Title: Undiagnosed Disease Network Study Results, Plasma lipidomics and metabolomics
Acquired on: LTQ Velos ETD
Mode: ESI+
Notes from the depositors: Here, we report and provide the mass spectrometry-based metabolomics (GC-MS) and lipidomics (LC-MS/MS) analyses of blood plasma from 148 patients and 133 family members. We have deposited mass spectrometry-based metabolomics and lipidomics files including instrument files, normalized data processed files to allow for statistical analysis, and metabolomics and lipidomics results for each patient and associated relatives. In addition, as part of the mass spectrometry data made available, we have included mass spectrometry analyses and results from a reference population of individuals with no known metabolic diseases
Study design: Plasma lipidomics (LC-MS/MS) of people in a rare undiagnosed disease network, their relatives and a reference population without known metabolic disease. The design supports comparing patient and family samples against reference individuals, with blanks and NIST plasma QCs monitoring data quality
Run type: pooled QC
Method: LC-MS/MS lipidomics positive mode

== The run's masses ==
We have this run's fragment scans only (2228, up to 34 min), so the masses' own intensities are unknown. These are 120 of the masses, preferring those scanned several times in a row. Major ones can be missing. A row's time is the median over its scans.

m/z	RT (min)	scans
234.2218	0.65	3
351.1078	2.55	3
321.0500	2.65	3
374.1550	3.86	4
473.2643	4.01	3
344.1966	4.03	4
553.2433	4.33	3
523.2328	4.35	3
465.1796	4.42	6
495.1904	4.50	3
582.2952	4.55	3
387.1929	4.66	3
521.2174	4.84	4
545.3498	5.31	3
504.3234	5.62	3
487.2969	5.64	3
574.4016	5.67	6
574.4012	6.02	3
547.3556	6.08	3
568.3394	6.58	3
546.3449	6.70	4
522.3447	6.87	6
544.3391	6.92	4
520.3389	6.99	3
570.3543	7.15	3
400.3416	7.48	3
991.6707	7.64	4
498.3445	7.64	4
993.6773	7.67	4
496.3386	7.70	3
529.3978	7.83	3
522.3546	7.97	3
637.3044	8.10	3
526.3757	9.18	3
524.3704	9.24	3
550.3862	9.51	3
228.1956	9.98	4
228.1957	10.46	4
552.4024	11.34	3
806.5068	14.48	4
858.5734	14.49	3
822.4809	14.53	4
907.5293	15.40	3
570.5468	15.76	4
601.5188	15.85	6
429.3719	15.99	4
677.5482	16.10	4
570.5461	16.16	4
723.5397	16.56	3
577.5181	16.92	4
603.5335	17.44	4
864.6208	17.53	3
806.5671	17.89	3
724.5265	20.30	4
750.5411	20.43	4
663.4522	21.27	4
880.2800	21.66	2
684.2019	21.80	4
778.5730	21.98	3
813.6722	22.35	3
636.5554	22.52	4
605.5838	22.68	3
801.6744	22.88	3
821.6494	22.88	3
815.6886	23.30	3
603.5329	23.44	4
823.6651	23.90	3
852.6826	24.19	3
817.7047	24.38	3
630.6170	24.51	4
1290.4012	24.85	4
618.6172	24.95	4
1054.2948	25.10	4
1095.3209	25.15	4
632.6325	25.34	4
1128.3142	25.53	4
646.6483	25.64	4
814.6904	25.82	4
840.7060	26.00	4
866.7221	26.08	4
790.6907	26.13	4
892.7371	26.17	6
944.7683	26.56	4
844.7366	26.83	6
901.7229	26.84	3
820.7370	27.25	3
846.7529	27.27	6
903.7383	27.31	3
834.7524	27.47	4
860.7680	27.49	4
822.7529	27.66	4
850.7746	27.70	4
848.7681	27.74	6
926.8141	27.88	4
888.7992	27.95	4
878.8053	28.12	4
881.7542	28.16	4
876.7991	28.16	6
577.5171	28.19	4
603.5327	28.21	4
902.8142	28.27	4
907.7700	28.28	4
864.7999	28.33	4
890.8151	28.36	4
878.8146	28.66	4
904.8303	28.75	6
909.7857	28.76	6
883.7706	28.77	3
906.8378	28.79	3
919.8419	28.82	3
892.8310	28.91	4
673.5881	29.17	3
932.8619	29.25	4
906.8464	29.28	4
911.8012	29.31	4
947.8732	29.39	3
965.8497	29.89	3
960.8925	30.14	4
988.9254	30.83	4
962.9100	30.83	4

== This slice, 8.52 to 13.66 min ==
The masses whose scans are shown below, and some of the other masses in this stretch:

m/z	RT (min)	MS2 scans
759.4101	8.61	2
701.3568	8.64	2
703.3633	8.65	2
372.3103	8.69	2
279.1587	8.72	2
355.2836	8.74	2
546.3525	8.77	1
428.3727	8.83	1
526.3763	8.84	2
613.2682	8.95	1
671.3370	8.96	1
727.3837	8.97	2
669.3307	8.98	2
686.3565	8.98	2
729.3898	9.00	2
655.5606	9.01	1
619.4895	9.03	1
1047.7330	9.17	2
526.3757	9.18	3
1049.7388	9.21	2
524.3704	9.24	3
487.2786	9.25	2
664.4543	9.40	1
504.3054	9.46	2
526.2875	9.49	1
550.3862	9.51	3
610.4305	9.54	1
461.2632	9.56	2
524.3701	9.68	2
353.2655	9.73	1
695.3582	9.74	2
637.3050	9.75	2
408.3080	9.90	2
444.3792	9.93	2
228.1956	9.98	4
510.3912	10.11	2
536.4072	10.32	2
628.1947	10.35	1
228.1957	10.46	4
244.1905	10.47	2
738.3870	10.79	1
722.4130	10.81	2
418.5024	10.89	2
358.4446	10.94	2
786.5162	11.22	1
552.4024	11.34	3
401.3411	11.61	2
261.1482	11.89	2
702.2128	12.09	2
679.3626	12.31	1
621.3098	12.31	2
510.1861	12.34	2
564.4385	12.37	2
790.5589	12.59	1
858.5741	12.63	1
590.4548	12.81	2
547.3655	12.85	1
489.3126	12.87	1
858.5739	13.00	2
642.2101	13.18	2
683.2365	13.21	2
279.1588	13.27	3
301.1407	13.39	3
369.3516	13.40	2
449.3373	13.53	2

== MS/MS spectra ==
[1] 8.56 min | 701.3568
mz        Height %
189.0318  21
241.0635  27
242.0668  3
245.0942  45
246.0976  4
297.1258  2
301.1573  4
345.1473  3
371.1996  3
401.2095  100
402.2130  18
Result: Best ion formula, uncertain: C35H59O10P2+. Confidence 0.75.
Peak assignments:
  401.2095: C20H34O6P+
  245.0942: C11H18O4P+
  189.0318: C7H10O4P+

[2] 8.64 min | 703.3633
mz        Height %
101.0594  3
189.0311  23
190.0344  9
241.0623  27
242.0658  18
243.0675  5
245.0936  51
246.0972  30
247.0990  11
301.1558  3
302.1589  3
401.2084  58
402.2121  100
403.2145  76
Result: Best ion formula, uncertain: C35H59O10P2+. The selected precursor is its M+2 isotope peak. Confidence 0.70.

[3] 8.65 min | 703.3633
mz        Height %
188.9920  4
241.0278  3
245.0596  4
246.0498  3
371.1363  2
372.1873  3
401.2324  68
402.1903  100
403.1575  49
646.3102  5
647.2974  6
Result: Best ion formula, uncertain: C35H59O10P2+. The selected precursor is its M+2 isotope peak.

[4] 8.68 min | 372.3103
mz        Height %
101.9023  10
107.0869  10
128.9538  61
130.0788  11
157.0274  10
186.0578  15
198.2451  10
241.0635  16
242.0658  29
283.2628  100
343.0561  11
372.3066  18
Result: The ion is C21H42NO4+.

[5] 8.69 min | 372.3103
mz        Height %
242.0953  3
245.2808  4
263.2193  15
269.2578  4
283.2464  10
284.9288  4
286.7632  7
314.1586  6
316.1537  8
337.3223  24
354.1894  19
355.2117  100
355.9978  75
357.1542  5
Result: Best ion formula, uncertain: C21H42NO4+. Much of the strong signal is not assigned to this ion.

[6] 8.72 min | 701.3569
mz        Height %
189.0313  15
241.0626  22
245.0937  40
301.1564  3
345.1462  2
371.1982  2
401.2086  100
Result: Best ion formula, uncertain: C35H59O10P2+. Confidence 0.75.
Peak assignments:
  401.2086: C20H34O6P+
  245.0937: C11H18O4P+
  241.0626: C11H14O4P+
  189.0313: C7H10O4P+

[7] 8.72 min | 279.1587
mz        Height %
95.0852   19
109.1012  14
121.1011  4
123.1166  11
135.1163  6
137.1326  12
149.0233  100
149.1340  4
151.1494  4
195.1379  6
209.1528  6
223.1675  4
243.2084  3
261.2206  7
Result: Likely formula C16H22O4 ([M+H]+, ion C16H23O4+). Confidence 0.99.
Peak assignments:
  209.1528: C13H21O2+ (C3H2O2 lost)
  195.1379: C12H19O2+ (C4H4O2 lost)
  149.0233: C8H5O3+ (C8H18O lost)
  137.1326: C10H17+ (C6H6O4 lost)
  135.1163: C10H15+ (C6H8O4 lost)
  123.1166: C9H15+ (C7H8O4 lost)
  109.1012: C8H13+ (C8H10O4 lost)
  95.0852: C7H11+ (C9H12O4 lost)

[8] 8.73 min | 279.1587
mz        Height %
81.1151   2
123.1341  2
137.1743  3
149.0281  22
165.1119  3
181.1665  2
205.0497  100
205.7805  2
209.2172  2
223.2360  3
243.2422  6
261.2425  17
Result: The ion is C16H23O4+. This scan alone may not settle the call. Much of the strong signal is not assigned to this ion.

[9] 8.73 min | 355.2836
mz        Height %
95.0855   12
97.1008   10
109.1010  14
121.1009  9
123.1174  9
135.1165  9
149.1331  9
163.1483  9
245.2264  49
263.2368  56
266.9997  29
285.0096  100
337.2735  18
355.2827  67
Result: The ion is C21H39O4+. Confidence 0.97.
Peak assignments:
  355.2827: C21H39O4+ precursor
  337.2735: C21H37O3+ (H2O lost)
  263.2368: C18H31O+ (C3H8O3 lost)
  245.2264: C18H29+
  163.1483: C12H19+ (C9H20O4 lost)
  149.1331: C11H17+
  135.1165: C10H15+
  123.1174: C9H15+
  121.1009: C9H13+
  109.1010: C8H13+
  97.1008: C7H13+
  95.0855: C7H11+

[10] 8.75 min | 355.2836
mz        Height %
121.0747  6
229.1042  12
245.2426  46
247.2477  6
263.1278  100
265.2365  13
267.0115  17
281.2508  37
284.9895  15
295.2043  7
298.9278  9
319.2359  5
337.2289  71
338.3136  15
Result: Best ion formula, uncertain: C21H39O4+. Much of the strong signal is not assigned to this ion.

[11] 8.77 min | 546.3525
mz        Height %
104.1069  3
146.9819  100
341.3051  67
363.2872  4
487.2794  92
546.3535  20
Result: Probably LPC 18:0, C26H54NO7P, as [M+Na]+. Confidence 0.74.
Peak assignments:
  546.3535: C26H54NNaO7P+ precursor
  487.2794: C23H45NaO7P+ (C3H9N lost)
  341.3051: C21H41O3+
  146.9819: C2H5NaO4P+

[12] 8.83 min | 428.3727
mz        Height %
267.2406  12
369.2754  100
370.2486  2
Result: Best ion formula, uncertain: C25H50NO4+. This scan alone may not settle the call. Much of the strong signal is not assigned to this ion.

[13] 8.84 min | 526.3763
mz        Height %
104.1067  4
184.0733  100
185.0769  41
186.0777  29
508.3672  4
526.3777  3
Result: The ion is C26H55NO7P+. Confidence 0.98. Class: Glycerophospholipids. The selected precursor is its M+2 isotope peak.

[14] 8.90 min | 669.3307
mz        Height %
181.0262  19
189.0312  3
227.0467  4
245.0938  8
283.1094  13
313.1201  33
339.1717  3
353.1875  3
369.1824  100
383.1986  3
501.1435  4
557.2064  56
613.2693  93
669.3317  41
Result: Mass differences fit C4H8 to 613.2693. Candidate ion formulas, none certain: C34H55O9P2+ 0.25. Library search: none.

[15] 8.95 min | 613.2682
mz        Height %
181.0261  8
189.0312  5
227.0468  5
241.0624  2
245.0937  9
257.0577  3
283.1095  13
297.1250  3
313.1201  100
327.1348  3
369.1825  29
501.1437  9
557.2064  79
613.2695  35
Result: Mass differences fit C4H8 to 557.2064. Candidate ion formulas, none certain: C30H47O9P2+ 0.24. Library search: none.

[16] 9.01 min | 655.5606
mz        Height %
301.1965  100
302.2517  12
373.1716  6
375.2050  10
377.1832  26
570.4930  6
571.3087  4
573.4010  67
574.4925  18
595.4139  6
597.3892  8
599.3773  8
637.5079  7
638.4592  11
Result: Best ion formula, uncertain: C38H75N2O6+. This scan alone may not settle the call.

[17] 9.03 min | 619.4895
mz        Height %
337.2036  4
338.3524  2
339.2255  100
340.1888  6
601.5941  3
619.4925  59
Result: Best ion formula, uncertain: C36H68NaO6+. This scan alone may not settle the call. Much of the strong signal is not assigned to this ion.

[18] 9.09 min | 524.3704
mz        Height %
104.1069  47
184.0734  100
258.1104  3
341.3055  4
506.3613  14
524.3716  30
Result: lysophosphatidylcholine; LPC 18:0; C26H54NO7P; [M+H]+.
Peak assignments:
  524.3716: C26H55NO7P+ precursor
  506.3613: C26H53NO6P+ (H2O lost)
  184.0734: C5H15NO4P+
  104.1069: C5H14NO+

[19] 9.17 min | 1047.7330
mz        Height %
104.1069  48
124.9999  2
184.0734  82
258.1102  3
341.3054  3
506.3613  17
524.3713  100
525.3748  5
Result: Appears at about the same time as scan 18, and together they fit one molecule, C26H54NO7P, as [M+H]+ there and [2M+H]+ here. That would make the ion C52H109N2O14P2+.
Peak assignments:
  184.0734: C5H15NO4P+
  104.1069: C5H14NO+

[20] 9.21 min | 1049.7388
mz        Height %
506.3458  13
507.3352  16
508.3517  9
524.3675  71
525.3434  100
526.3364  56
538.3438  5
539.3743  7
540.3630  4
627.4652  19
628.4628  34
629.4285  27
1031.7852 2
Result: The ion is C52H109N2O14P2+. The selected precursor is its M+2 isotope peak.

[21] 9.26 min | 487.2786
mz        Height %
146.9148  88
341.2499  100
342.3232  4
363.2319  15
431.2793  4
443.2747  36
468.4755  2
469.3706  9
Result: Best ion formula, uncertain: C23H45NaO7P+. This scan alone may not settle the call.

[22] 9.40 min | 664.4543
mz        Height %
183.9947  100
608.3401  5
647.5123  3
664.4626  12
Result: Best ion formula, uncertain: C34H67NO9P+. This scan alone may not settle the call. Confidence 0.71.

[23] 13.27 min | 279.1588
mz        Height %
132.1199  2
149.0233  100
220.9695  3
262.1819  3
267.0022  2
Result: Likely formula C16H22O4 ([M+H]+, ion C16H23O4+). Confidence 0.97. Class: Benzene and substituted derivatives.
Peak assignments:
  149.0233: C8H5O3+ (C8H18O lost)

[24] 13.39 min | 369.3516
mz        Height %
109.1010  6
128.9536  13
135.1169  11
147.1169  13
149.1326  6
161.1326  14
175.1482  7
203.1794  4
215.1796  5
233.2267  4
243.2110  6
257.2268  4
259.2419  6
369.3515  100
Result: [M+H-H2O]+ of C27H46O; best candidate, uncertain: Cholesterol, CC(C)CCCC(C)C1CCC2C3CC=C4CC(O)CCC4(C)C3CCC12C. Confidence 0.61.
Structure candidates for C27H46O [M+H-H2O]+, most likely first:
  61% Cholesterol, CC(C)CCCC(C)C1CCC2C3CC=C4CC(O)CCC4(C)C3CCC12C
  39% none of these
Peak assignments:
  369.3515: C27H45+ precursor
  259.2419: C19H31+ (C8H14 lost)
  257.2268: C19H29+ (C8H16 lost)
  243.2110: C18H27+ (C9H18 lost)
  233.2267: C17H29+ (C10H16 lost)
  215.1796: C16H23+ (C11H22 lost)
  203.1794: C15H23+ (C12H22 lost)
  175.1482: C13H19+ (C14H26 lost)
  161.1326: C12H17+
  149.1326: C11H17+
  147.1169: C11H15+
  135.1169: C10H15+
  109.1010: C8H13+

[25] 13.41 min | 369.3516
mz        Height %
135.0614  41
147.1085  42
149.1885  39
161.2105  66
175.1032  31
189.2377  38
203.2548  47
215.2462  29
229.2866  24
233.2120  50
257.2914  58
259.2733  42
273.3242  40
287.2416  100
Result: The ion is C27H45+. This scan alone may not settle the call. Much of the strong signal is not assigned to this ion.

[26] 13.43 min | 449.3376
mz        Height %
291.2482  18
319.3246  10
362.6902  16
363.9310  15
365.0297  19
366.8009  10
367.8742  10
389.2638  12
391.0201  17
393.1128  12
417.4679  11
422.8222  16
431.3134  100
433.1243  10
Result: Best ion formula, uncertain: C26H45N2O4+. This scan alone may not settle the call. Much of the strong signal is not assigned to this ion.

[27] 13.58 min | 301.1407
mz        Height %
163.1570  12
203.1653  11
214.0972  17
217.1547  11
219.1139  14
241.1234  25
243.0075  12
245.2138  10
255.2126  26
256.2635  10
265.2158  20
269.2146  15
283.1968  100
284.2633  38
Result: Best ion formula, uncertain: C16H22NaO4+. This scan alone may not settle the call. Much of the strong signal is not assigned to this ion.

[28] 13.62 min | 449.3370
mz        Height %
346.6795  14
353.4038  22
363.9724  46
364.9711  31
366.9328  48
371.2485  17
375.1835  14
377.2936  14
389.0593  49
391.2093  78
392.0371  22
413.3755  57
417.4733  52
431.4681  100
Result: Best ion formula, uncertain: C26H45N2O4+. This scan alone may not settle the call. Much of the strong signal is not assigned to this ion.

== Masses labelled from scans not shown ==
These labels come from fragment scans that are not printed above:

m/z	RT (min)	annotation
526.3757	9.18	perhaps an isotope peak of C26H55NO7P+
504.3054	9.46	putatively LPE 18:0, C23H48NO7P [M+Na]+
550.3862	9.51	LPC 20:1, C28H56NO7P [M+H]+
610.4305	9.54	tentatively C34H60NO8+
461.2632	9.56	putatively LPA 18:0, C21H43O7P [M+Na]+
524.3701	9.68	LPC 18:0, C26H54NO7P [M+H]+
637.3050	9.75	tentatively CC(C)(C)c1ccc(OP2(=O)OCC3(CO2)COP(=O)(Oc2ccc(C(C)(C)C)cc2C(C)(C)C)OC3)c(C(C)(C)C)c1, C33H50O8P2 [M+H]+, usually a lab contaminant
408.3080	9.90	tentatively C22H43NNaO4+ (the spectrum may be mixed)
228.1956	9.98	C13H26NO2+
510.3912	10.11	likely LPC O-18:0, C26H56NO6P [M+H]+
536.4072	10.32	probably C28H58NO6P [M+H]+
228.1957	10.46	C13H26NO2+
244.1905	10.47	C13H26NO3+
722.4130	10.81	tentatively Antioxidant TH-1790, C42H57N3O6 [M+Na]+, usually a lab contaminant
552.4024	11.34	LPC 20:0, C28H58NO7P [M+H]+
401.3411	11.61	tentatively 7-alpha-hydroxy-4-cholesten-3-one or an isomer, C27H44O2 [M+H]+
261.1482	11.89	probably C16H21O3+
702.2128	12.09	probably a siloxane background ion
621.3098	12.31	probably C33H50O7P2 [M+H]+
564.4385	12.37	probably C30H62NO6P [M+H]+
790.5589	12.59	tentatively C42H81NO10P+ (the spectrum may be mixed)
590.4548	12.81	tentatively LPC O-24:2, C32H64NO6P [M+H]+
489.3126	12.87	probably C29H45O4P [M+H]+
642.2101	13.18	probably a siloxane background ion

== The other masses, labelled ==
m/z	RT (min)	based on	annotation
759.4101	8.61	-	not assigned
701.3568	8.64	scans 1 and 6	tentatively C35H59O10P2+
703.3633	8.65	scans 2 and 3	perhaps an isotope peak of C35H59O10P2+
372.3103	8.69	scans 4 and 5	probably C21H42NO4+
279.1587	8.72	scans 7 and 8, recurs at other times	probably C16H22O4 [M+H]+ (perhaps background, or a peak's tail)
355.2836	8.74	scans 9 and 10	C21H39O4+
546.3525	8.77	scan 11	likely LPC 18:0, C26H54NO7P [M+Na]+
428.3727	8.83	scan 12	tentatively C25H50NO4+ (the spectrum may be mixed)
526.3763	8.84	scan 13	perhaps an isotope peak of C26H55NO7P+
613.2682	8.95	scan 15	not assigned
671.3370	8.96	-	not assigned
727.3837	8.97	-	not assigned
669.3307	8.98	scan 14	not assigned
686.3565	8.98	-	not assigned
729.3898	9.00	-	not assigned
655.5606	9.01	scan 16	tentatively C38H75N2O6+
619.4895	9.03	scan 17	tentatively C36H68NaO6+ (the spectrum may be mixed)
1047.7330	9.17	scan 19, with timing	probably [2M+H]+ of the molecule that gives 524.3704 (LPC 18:0)
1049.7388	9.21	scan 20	perhaps an isotope peak of C52H109N2O14P2+
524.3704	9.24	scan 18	LPC 18:0, C26H54NO7P [M+H]+
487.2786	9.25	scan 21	tentatively C23H45NaO7P+
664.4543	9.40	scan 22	tentatively C34H67NO9P+
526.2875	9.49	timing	probably [M+2Na-H]+ of the molecule that gives 504.3054 (putatively LPE 18:0)
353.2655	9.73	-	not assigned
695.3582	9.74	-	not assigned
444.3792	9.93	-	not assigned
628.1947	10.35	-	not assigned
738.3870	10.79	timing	probably [M+K]+ of the molecule that gives 722.4130 (tentatively Antioxidant TH-1790), usually a lab contaminant
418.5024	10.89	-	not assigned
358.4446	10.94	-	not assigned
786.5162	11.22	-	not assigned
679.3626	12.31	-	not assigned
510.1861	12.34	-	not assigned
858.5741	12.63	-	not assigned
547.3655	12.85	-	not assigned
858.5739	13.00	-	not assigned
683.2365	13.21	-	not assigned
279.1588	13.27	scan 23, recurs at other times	probably C16H22O4 [M+H]+ (perhaps background, or a peak's tail)
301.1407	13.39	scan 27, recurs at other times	tentatively C16H22NaO4+ (the spectrum may be mixed) (perhaps background, or a peak's tail)
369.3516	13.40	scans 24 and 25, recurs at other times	tentatively Cholesterol, C27H46O [M+H-H2O]+ (perhaps background, or a peak's tail)
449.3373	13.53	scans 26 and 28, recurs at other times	tentatively C26H45N2O4+ (the spectrum may be mixed) (perhaps background, or a peak's tail)

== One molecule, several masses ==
- At 9.24 min, 2 masses probably come from one molecule, LPC 18:0 (C26H54NO7P): 524.3704 [M+H]+ and 1047.7330 [2M+H]+.
- At 9.46 min, 2 masses probably come from one molecule, putatively LPE 18:0 (C23H48NO7P): 504.3054 [M+Na]+ and 526.2875 [M+2Na-H]+.
- At 10.81 min, 2 masses probably come from one molecule, tentatively Antioxidant TH-1790 (C42H57N3O6), usually a lab contaminant: 722.4130 [M+Na]+ and 738.3870 [M+K]+.